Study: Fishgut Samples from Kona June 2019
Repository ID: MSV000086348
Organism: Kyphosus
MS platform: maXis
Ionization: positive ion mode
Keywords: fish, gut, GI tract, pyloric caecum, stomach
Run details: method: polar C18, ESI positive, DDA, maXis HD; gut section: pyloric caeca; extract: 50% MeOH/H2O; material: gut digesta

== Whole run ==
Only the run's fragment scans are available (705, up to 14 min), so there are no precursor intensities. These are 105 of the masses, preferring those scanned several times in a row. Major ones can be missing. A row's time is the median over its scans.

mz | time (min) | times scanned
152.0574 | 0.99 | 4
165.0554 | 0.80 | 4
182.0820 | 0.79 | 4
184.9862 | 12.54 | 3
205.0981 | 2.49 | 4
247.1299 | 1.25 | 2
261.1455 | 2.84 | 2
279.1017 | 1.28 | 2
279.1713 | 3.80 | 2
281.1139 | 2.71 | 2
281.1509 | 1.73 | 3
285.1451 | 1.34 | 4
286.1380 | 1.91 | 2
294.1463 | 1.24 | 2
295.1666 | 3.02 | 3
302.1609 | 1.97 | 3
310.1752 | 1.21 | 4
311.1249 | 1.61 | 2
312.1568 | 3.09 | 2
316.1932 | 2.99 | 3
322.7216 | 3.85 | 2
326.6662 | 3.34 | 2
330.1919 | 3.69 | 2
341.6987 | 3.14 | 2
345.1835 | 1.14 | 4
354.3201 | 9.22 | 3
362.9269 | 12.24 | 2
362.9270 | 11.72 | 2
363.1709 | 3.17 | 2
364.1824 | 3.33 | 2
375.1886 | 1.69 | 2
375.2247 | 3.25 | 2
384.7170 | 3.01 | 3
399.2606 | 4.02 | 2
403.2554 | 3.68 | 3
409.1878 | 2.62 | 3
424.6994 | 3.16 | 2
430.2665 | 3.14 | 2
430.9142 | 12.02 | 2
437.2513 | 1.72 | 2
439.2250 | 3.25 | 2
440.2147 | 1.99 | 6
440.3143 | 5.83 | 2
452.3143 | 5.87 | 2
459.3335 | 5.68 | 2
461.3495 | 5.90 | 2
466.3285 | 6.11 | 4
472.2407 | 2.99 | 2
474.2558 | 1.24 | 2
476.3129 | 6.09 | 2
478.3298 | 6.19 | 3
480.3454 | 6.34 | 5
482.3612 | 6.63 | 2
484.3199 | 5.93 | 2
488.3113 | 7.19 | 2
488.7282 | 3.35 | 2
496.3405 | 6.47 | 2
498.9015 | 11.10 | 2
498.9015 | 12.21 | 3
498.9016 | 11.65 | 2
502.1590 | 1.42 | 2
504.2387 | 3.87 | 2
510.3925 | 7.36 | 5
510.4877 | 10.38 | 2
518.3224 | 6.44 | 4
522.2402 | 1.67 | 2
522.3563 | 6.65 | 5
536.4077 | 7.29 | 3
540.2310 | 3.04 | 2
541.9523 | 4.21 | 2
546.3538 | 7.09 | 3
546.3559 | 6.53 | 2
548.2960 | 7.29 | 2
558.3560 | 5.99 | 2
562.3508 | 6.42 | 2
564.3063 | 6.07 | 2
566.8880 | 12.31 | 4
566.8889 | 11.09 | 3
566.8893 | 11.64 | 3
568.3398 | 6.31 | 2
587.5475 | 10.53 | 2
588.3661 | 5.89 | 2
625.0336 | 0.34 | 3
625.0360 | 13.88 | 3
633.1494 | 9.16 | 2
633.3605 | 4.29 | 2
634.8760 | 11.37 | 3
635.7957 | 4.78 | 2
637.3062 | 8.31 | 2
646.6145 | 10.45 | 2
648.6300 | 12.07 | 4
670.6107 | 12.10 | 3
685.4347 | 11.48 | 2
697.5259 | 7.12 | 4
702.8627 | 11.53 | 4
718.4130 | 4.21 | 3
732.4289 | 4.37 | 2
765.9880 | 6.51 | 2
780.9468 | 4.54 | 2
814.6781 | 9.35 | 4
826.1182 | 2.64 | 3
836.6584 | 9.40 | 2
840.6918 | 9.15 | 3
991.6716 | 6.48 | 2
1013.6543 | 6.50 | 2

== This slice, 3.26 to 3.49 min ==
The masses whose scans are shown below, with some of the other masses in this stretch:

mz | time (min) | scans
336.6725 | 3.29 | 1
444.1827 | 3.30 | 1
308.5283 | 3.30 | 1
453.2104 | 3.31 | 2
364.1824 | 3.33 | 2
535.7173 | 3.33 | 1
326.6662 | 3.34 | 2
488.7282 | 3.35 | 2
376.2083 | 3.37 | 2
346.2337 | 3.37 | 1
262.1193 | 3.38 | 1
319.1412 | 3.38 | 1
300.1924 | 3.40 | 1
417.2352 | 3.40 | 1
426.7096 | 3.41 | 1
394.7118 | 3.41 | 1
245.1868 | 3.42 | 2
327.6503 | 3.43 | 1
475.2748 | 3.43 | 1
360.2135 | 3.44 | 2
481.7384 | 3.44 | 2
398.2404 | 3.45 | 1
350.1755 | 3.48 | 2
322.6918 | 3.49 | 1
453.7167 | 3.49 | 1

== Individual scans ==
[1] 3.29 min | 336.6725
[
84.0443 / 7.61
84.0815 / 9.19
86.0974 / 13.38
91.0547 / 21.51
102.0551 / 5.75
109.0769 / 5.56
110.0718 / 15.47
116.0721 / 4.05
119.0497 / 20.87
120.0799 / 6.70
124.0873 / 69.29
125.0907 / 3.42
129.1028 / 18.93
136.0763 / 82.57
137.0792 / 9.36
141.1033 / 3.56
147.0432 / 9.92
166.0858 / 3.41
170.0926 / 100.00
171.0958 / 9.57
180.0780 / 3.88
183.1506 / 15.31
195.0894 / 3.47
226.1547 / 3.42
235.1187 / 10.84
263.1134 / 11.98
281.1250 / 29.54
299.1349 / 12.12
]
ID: Small ions: 109.0769 C6H9N2+, 102.0551 C4H8NO2+, 91.0547 C7H7+, 86.0974 C5H12N+, 84.0815 C5H10N+, 84.0443 C4H6NO+. No formula scored well. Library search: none.

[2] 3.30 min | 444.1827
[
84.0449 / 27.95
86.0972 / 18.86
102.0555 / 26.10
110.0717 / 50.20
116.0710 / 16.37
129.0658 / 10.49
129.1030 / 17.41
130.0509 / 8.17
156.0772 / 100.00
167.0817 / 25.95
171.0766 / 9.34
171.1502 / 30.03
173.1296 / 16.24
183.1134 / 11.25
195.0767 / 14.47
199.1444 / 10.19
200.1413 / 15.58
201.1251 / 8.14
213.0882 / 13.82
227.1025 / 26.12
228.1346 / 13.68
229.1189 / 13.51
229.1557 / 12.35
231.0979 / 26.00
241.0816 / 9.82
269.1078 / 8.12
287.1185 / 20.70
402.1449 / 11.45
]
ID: Small ions: 171.0766 C7H11N2O3+, 130.0509 C5H8NO3+, 129.0658 C5H9N2O2+, 116.0710 C5H10NO2+, 102.0555 C4H8NO2+, 86.0972 C5H12N+, 84.0449 C4H6NO+. Tentative formulas, best first: C15H30N3O12+, score 0.24. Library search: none.

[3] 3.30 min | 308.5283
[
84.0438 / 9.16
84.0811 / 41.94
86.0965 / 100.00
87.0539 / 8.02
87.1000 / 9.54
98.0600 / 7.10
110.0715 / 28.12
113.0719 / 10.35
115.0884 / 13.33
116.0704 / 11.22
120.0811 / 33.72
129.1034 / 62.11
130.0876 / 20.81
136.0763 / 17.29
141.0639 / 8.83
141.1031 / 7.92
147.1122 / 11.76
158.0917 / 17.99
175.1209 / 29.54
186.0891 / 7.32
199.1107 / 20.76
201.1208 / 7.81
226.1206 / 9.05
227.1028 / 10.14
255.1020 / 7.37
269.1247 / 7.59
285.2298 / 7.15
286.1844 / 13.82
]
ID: Small ions: 86.0965 C5H12N+, 84.0811 C5H10N+. No formula scored well. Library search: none.

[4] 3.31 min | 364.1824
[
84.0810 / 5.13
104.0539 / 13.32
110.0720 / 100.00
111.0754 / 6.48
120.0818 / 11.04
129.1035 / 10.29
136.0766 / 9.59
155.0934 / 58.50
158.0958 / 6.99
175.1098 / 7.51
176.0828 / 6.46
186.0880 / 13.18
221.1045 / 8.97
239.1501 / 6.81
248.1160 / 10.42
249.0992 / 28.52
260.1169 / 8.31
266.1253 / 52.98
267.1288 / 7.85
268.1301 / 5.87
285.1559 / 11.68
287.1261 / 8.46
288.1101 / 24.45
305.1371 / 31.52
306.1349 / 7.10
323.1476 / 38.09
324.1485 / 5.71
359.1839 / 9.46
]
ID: Small ions: 84.0810 C5H10N+. No formula scored well. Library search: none.

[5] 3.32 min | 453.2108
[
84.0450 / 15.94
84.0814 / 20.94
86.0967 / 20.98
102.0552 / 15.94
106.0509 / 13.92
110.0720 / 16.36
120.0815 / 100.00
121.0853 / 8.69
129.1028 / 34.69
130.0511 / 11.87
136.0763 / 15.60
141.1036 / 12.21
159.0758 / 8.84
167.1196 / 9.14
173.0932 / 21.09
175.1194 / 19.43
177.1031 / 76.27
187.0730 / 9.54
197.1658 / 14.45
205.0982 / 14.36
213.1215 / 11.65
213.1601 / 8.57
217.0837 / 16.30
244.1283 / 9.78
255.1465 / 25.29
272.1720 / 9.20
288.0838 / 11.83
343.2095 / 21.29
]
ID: Small ions: 167.1196 C9H15N2O+, 141.1036 C7H13N2O+, 130.0511 C5H8NO3+, 106.0509 C3H8NO3+, 102.0552 C4H8NO2+, 86.0967 C5H12N+, 84.0814 C5H10N+, 84.0450 C4H6NO+. No formula scored well. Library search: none.

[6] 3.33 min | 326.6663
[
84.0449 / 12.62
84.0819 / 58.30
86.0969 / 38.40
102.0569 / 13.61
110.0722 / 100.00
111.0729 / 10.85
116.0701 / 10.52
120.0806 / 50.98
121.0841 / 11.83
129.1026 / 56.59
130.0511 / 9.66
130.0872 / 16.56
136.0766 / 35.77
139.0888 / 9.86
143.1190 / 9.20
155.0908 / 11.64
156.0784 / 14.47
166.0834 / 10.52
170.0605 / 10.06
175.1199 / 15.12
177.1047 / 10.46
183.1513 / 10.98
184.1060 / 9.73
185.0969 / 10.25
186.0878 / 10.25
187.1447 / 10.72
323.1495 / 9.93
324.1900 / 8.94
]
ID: Small ions: 116.0701 C5H10NO2+, 86.0969 C5H12N+, 84.0819 C5H10N+, 84.0449 C4H6NO+. No formula scored well. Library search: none.

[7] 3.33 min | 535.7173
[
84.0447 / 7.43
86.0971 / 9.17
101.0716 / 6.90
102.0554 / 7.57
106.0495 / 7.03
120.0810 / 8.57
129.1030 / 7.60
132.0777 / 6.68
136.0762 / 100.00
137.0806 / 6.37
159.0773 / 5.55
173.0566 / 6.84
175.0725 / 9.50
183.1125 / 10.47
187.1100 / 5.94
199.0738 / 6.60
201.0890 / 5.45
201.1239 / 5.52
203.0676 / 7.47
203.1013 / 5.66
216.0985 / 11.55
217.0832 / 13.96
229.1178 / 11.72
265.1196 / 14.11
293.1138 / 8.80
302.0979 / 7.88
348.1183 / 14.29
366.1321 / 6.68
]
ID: Small ions: 106.0495 C3H8NO3+, 102.0554 C4H8NO2+, 101.0716 C4H9N2O+, 86.0971 C5H12N+, 84.0447 C4H6NO+. No formula scored well. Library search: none.

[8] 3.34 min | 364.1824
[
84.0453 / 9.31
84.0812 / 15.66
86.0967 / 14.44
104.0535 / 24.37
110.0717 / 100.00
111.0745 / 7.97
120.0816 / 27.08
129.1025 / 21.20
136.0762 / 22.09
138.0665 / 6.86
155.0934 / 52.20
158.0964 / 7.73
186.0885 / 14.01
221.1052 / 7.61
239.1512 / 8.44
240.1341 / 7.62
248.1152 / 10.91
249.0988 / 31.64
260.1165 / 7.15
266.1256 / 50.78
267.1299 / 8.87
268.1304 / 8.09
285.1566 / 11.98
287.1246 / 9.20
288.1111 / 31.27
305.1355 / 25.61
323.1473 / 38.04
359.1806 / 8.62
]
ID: Small ions: 86.0967 C5H12N+, 84.0812 C5H10N+, 84.0453 C4H6NO+. No formula scored well. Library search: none.

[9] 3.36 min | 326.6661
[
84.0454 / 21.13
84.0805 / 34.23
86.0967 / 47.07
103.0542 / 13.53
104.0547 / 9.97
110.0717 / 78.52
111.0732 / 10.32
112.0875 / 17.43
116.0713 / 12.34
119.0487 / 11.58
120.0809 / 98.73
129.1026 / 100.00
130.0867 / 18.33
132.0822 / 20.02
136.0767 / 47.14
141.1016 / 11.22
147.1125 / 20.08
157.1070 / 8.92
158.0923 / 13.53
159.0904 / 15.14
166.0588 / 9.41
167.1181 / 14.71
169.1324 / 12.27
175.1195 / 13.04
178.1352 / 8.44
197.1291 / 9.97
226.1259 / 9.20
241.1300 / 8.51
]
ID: Small ions: 116.0713 C5H10NO2+, 103.0542 C8H7+, 86.0967 C5H12N+, 84.0805 C5H10N+, 84.0454 C4H6NO+. No formula scored well. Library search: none.

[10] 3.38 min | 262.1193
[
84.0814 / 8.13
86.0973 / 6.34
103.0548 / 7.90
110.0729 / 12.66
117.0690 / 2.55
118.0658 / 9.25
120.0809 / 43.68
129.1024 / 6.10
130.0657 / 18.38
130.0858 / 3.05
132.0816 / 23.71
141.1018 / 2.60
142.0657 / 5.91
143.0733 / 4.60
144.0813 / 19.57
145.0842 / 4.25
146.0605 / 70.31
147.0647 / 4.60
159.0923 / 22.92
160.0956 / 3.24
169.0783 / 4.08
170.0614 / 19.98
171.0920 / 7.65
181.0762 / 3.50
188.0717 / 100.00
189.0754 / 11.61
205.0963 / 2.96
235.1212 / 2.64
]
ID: Likely Glycyl-tryptophan, NCC(=O)NC(Cc1c[nH]c2ccccc12)C(=O)O or a close isomer (C13H15N3O3, [M+H]+). Estimated probability 0.70.
Assigned peaks:
- 84.0814 C5H10N+
- 86.0973 C5H12N+
- 103.0548 C8H7+
- 118.0658 C8H8N+
- 130.0657 C9H8N+
- 132.0816 C9H10N+
- 142.0657 C10H8N+
- 144.0813 C10H10N+
- 146.0605 C9H8NO+
- 159.0923 C10H11N2+
- 170.0614 C11H8NO+ (loss of C2H8N2O2)
- 171.0920 C11H11N2+ (loss of C2H5NO3)
- 188.0717 C11H10NO2+ (loss of C2H6N2O)

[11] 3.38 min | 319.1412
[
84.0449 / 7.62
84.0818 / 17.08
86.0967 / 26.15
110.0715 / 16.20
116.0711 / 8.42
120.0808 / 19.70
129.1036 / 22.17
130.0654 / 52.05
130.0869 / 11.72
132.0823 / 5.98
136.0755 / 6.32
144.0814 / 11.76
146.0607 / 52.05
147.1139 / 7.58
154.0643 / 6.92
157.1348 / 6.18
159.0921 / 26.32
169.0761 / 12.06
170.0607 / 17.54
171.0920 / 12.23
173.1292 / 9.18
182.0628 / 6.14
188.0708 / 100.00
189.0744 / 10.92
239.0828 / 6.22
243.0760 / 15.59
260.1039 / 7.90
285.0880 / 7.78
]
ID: Likely Asn-Trp, NC(=O)CC(N)C(=O)NC(Cc1c[nH]c2ccccc12)C(=O)O or a close isomer (C15H18N4O4, [M+H]+). Estimated probability 0.72.
Assigned peaks:
- 84.0449 C4H6NO+
- 84.0818 C5H10N+
- 86.0967 C5H12N+
- 110.0715 C5H8N3+
- 116.0711 C5H10NO2+
- 130.0654 C9H8N+
- 130.0869 C6H12NO2+
- 132.0823 C9H10N+
- 136.0755 C8H10NO+
- 144.0814 C10H10N+
- 146.0607 C9H8NO+
- 159.0921 C10H11N2+
- 169.0761 C11H9N2+
- 170.0607 C11H8NO+
- 171.0920 C11H11N2+
- 188.0708 C11H10NO2+
- 239.0828 C14H11N2O2+
- 243.0760 C13H11N2O3+ (loss of C2H8N2O)
- 260.1039 C13H14N3O3+ (loss of C2H5NO)

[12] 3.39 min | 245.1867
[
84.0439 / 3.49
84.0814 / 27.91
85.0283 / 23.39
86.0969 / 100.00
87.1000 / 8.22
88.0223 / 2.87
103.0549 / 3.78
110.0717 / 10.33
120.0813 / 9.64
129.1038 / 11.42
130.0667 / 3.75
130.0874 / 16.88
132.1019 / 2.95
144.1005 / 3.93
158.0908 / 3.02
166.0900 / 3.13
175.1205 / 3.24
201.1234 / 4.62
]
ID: [M+H]+ of C12H24N2O3; a weak lead is Leucylleucine, CC(C)CC(N)C(=O)NC(CC(C)C)C(=O)O or something close to it. Estimated probability 0.65.
Candidates for C12H24N2O3 [M+H]+, with the chance of each:
- Leucylleucine, CC(C)CC(N)C(=O)NC(CC(C)C)C(=O)O: 0.11
- Isoleucylisoleucine, CCC(C)C(N)C(=O)NC(C(=O)O)C(C)CC: 0.06
- H-Leu-Ile-OH, CCC(C)C(NC(=O)C(N)CC(C)C)C(=O)O: 0.06
- H-Ile-Leu-OH, CCC(C)C(N)C(=O)NC(CC(C)C)C(=O)O: 0.03
- none of these: 0.74
Assigned peaks:
- 84.0814 C5H10N+
- 85.0283 C4H5O2+
- 86.0969 C5H12N+
- 130.0874 C6H12NO2+
- 201.1234 C9H17N2O3+ (loss of C3H8)

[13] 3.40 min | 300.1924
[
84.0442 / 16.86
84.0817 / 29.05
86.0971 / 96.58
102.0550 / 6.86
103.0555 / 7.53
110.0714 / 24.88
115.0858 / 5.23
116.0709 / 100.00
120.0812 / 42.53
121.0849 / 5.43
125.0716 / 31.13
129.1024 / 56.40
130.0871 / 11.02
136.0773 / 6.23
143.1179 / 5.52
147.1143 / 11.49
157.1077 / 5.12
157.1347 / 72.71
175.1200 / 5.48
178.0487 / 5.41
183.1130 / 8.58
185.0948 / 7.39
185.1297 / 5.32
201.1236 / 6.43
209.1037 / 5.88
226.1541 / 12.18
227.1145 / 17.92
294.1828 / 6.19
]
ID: Ion formula probably C14H26N3O4+. Estimated probability 0.52.
Candidates for C14H25N3O4 [M+H]+, with the chance of each:
- Leu-Ala-Pro, CC(C)CC(N)C(=O)NC(C)C(=O)N1CCCC1C(=O)O: 0.21
- Ala-Ile-Pro, CCC(C)C(NC(=O)C(C)N)C(=O)N1CCCC1C(=O)O: 0.07
- Ala-Leu-Pro, CC(C)CC(NC(=O)C(C)N)C(=O)N1CCCC1C(=O)O: 0.07
- Ile-Ala-Pro, CCC(C)C(N)C(=O)NC(C)C(=O)N1CCCC1C(=O)O: 0.06
- none of these: 0.59
Assigned peaks:
- 84.0442 C4H6NO+
- 84.0817 C5H10N+
- 86.0971 C5H12N+
- 102.0550 C4H8NO2+
- 103.0555 C8H7+
- 110.0714 C5H8N3+
- 116.0709 C5H10NO2+
- 125.0716 C6H9N2O+
- 130.0871 C6H12NO2+
- 136.0773 C8H10NO+
- 143.1179 C7H15N2O+
- 147.1143 C6H15N2O2+
- 157.1347 C8H17N2O+
- 183.1130 C9H15N2O2+
- 185.1297 C9H17N2O2+
- 201.1236 C9H17N2O3+ (loss of C5H9NO)

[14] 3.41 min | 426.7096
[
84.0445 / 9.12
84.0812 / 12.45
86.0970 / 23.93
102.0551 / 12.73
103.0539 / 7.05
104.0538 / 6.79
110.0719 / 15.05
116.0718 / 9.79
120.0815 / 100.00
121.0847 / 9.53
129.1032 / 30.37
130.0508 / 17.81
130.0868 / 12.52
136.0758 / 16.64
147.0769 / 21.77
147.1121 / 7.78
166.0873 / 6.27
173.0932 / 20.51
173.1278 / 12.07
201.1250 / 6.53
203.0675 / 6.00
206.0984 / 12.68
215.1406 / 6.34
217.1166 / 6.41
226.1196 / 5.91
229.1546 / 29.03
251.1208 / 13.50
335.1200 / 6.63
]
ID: Small ions: 147.0769 C5H11N2O3+, 130.0508 C5H8NO3+, 116.0718 C5H10NO2+, 102.0551 C4H8NO2+, 86.0970 C5H12N+, 84.0812 C5H10N+, 84.0445 C4H6NO+. No formula scored well. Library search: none.

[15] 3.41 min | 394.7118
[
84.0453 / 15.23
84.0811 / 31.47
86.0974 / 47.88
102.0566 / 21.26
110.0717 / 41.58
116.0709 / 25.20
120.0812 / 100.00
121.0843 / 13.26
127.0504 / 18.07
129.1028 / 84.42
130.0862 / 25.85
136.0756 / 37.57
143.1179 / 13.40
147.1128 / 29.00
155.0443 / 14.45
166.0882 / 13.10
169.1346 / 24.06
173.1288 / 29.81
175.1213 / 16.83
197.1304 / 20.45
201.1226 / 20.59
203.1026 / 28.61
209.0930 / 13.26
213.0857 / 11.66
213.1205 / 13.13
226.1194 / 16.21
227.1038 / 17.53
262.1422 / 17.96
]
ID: Small ions: 147.1128 C6H15N2O2+, 127.0504 C5H7N2O2+, 116.0709 C5H10NO2+, 86.0974 C5H12N+, 84.0811 C5H10N+, 84.0453 C4H6NO+. No formula scored well. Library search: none.

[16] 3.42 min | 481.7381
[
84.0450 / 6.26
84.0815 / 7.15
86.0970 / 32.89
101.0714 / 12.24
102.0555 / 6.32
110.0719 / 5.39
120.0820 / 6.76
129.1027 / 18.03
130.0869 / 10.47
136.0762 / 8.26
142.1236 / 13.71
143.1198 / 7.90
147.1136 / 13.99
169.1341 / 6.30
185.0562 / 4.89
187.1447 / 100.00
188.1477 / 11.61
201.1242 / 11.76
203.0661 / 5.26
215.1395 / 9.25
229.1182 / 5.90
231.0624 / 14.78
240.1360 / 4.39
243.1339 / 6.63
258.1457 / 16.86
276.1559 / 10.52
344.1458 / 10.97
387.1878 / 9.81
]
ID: Small ions: 102.0555 C4H8NO2+, 101.0714 C4H9N2O+, 86.0970 C5H12N+, 84.0815 C5H10N+, 84.0450 C4H6NO+. No formula scored well. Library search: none.

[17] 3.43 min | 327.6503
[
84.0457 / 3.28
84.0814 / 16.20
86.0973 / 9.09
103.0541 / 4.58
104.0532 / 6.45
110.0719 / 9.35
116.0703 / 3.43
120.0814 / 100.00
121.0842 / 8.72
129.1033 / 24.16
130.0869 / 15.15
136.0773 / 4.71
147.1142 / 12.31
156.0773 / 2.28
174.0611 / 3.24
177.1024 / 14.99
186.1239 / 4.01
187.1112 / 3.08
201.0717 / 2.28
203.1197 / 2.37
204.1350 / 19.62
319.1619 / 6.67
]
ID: Small ions: 86.0973 C5H12N+, 84.0814 C5H10N+. No formula scored well. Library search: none.

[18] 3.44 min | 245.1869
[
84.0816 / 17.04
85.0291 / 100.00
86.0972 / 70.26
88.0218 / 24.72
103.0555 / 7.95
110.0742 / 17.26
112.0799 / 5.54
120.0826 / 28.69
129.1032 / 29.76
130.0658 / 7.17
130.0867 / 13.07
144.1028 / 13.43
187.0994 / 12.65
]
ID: [M+H]+ of C12H24N2O3; a weak lead is Leucylleucine, CC(C)CC(N)C(=O)NC(CC(C)C)C(=O)O or something close to it. A better scan would help confirm this. Estimated probability 0.63.
Candidates for C12H24N2O3 [M+H]+, with the chance of each:
- Leucylleucine, CC(C)CC(N)C(=O)NC(CC(C)C)C(=O)O: 0.11
- Isoleucylisoleucine, CCC(C)C(N)C(=O)NC(C(=O)O)C(C)CC: 0.05
- H-Leu-Ile-OH, CCC(C)C(NC(=O)C(N)CC(C)C)C(=O)O: 0.05
- H-Ile-Leu-OH, CCC(C)C(N)C(=O)NC(CC(C)C)C(=O)O: 0.03
- none of these: 0.76
Assigned peaks:
- 84.0816 C5H10N+
- 85.0291 C4H5O2+
- 86.0972 C5H12N+
- 103.0555 C8H7+
- 130.0658 C9H8N+
- 130.0867 C6H12NO2+
- 144.1028 C7H14NO2+

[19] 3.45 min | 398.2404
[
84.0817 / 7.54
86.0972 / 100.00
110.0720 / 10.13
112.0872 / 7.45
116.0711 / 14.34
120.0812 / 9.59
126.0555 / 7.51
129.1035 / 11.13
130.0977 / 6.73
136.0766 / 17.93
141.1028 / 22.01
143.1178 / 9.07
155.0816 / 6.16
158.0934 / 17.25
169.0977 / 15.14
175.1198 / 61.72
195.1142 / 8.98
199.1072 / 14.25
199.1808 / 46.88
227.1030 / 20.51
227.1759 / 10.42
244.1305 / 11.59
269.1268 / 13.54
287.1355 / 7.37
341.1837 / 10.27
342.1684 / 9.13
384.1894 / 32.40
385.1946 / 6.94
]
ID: Small ions: 130.0977 C5H12N3O+, 116.0711 C5H10NO2+, 86.0972 C5H12N+, 84.0817 C5H10N+. No formula scored well. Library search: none.

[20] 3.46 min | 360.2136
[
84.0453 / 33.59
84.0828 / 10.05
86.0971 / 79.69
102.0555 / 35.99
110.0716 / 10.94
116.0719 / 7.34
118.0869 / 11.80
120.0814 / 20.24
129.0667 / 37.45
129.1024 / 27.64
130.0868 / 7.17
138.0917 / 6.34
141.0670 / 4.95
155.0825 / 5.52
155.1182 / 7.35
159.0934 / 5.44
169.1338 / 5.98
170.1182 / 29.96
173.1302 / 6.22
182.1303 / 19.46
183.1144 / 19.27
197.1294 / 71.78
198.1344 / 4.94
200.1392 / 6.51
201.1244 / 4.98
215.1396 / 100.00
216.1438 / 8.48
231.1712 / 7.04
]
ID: [M+H]+ of C16H29N3O6; a weak lead is Glu-Val-Leu, CC(C)CC(NC(=O)C(NC(=O)C(N)CCC(=O)O)C(C)C)C(=O)O or something close to it. Estimated probability 0.51.
Candidates for C16H29N3O6 [M+H]+, with the chance of each:
- Glu-Val-Leu, CC(C)CC(NC(=O)C(NC(=O)C(N)CCC(=O)O)C(C)C)C(=O)O: 0.11
- Glu-Leu-Val, CC(C)CC(NC(=O)C(N)CCC(=O)O)C(=O)NC(C(=O)O)C(C)C: 0.09
- Glu-Val-Ile, CCC(C)C(NC(=O)C(NC(=O)C(N)CCC(=O)O)C(C)C)C(=O)O: 0.04
- Glu-Ile-Val, CCC(C)C(NC(=O)C(N)CCC(=O)O)C(=O)NC(C(=O)O)C(C)C: 0.04
- none of these: 0.72
Assigned peaks:
- 84.0453 C4H6NO+
- 86.0971 C5H12N+
- 102.0555 C4H8NO2+
- 110.0716 C5H8N3+
- 116.0719 C5H10NO2+
- 118.0869 C5H12NO2+
- 129.0667 C5H9N2O2+
- 130.0868 C6H12NO2+
- 138.0917 C8H12NO+
- 141.0670 C6H9N2O2+
- 155.0825 C7H11N2O2+
- 155.1182 C8H15N2O+
- 159.0934 C10H11N2+
- 169.1338 C9H17N2O+
- 170.1182 C9H16NO2+
- 173.1302 C8H17N2O2+
- 182.1303 C9H16N3O+
- 183.1144 C9H15N2O2+
- 197.1294 C10H17N2O2+
- 200.1392 C9H18N3O2+
- 201.1244 C9H17N2O3+
- 215.1396 C10H19N2O3+
- 231.1712 C11H23N2O3+

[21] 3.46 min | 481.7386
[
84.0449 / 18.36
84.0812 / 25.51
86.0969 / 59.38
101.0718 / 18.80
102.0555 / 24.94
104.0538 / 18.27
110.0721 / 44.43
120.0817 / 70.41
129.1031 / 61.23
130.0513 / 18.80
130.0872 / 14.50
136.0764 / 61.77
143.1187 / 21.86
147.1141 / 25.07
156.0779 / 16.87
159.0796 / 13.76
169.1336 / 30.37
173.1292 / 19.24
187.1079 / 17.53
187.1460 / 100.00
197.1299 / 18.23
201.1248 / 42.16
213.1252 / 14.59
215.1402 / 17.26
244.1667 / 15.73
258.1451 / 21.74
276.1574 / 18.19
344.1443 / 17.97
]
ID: Small ions: 130.0872 C6H12NO2+, 130.0513 C5H8NO3+, 102.0555 C4H8NO2+, 101.0718 C4H9N2O+, 86.0969 C5H12N+, 84.0812 C5H10N+, 84.0449 C4H6NO+. No formula scored well. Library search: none.

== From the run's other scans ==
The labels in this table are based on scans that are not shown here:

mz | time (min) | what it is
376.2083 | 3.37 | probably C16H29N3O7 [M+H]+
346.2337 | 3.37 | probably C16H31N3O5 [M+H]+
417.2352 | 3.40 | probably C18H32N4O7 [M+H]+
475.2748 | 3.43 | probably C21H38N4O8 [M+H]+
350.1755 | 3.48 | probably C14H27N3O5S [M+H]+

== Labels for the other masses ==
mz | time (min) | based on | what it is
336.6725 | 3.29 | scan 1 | unknown
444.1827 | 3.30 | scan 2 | unknown
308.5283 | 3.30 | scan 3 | unknown
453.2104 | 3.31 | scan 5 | unknown
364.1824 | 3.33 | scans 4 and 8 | unknown
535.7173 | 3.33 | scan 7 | unknown
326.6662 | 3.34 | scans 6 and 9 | unknown
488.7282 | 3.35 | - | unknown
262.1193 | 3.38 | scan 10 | likely Glycyl-tryptophan or an isomer, C13H15N3O3 [M+H]+
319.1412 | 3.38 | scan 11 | likely Asn-Trp or an isomer, C15H18N4O4 [M+H]+
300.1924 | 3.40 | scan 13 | tentatively C14H26N3O4+
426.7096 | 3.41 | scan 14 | unknown
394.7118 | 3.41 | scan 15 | unknown
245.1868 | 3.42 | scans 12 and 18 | tentatively Leucylleucine or an isomer, C12H24N2O3 [M+H]+
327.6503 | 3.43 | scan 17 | unknown
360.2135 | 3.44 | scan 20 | tentatively Glu-Val-Leu or an isomer, C16H29N3O6 [M+H]+
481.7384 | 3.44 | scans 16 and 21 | unknown
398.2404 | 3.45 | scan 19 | unknown
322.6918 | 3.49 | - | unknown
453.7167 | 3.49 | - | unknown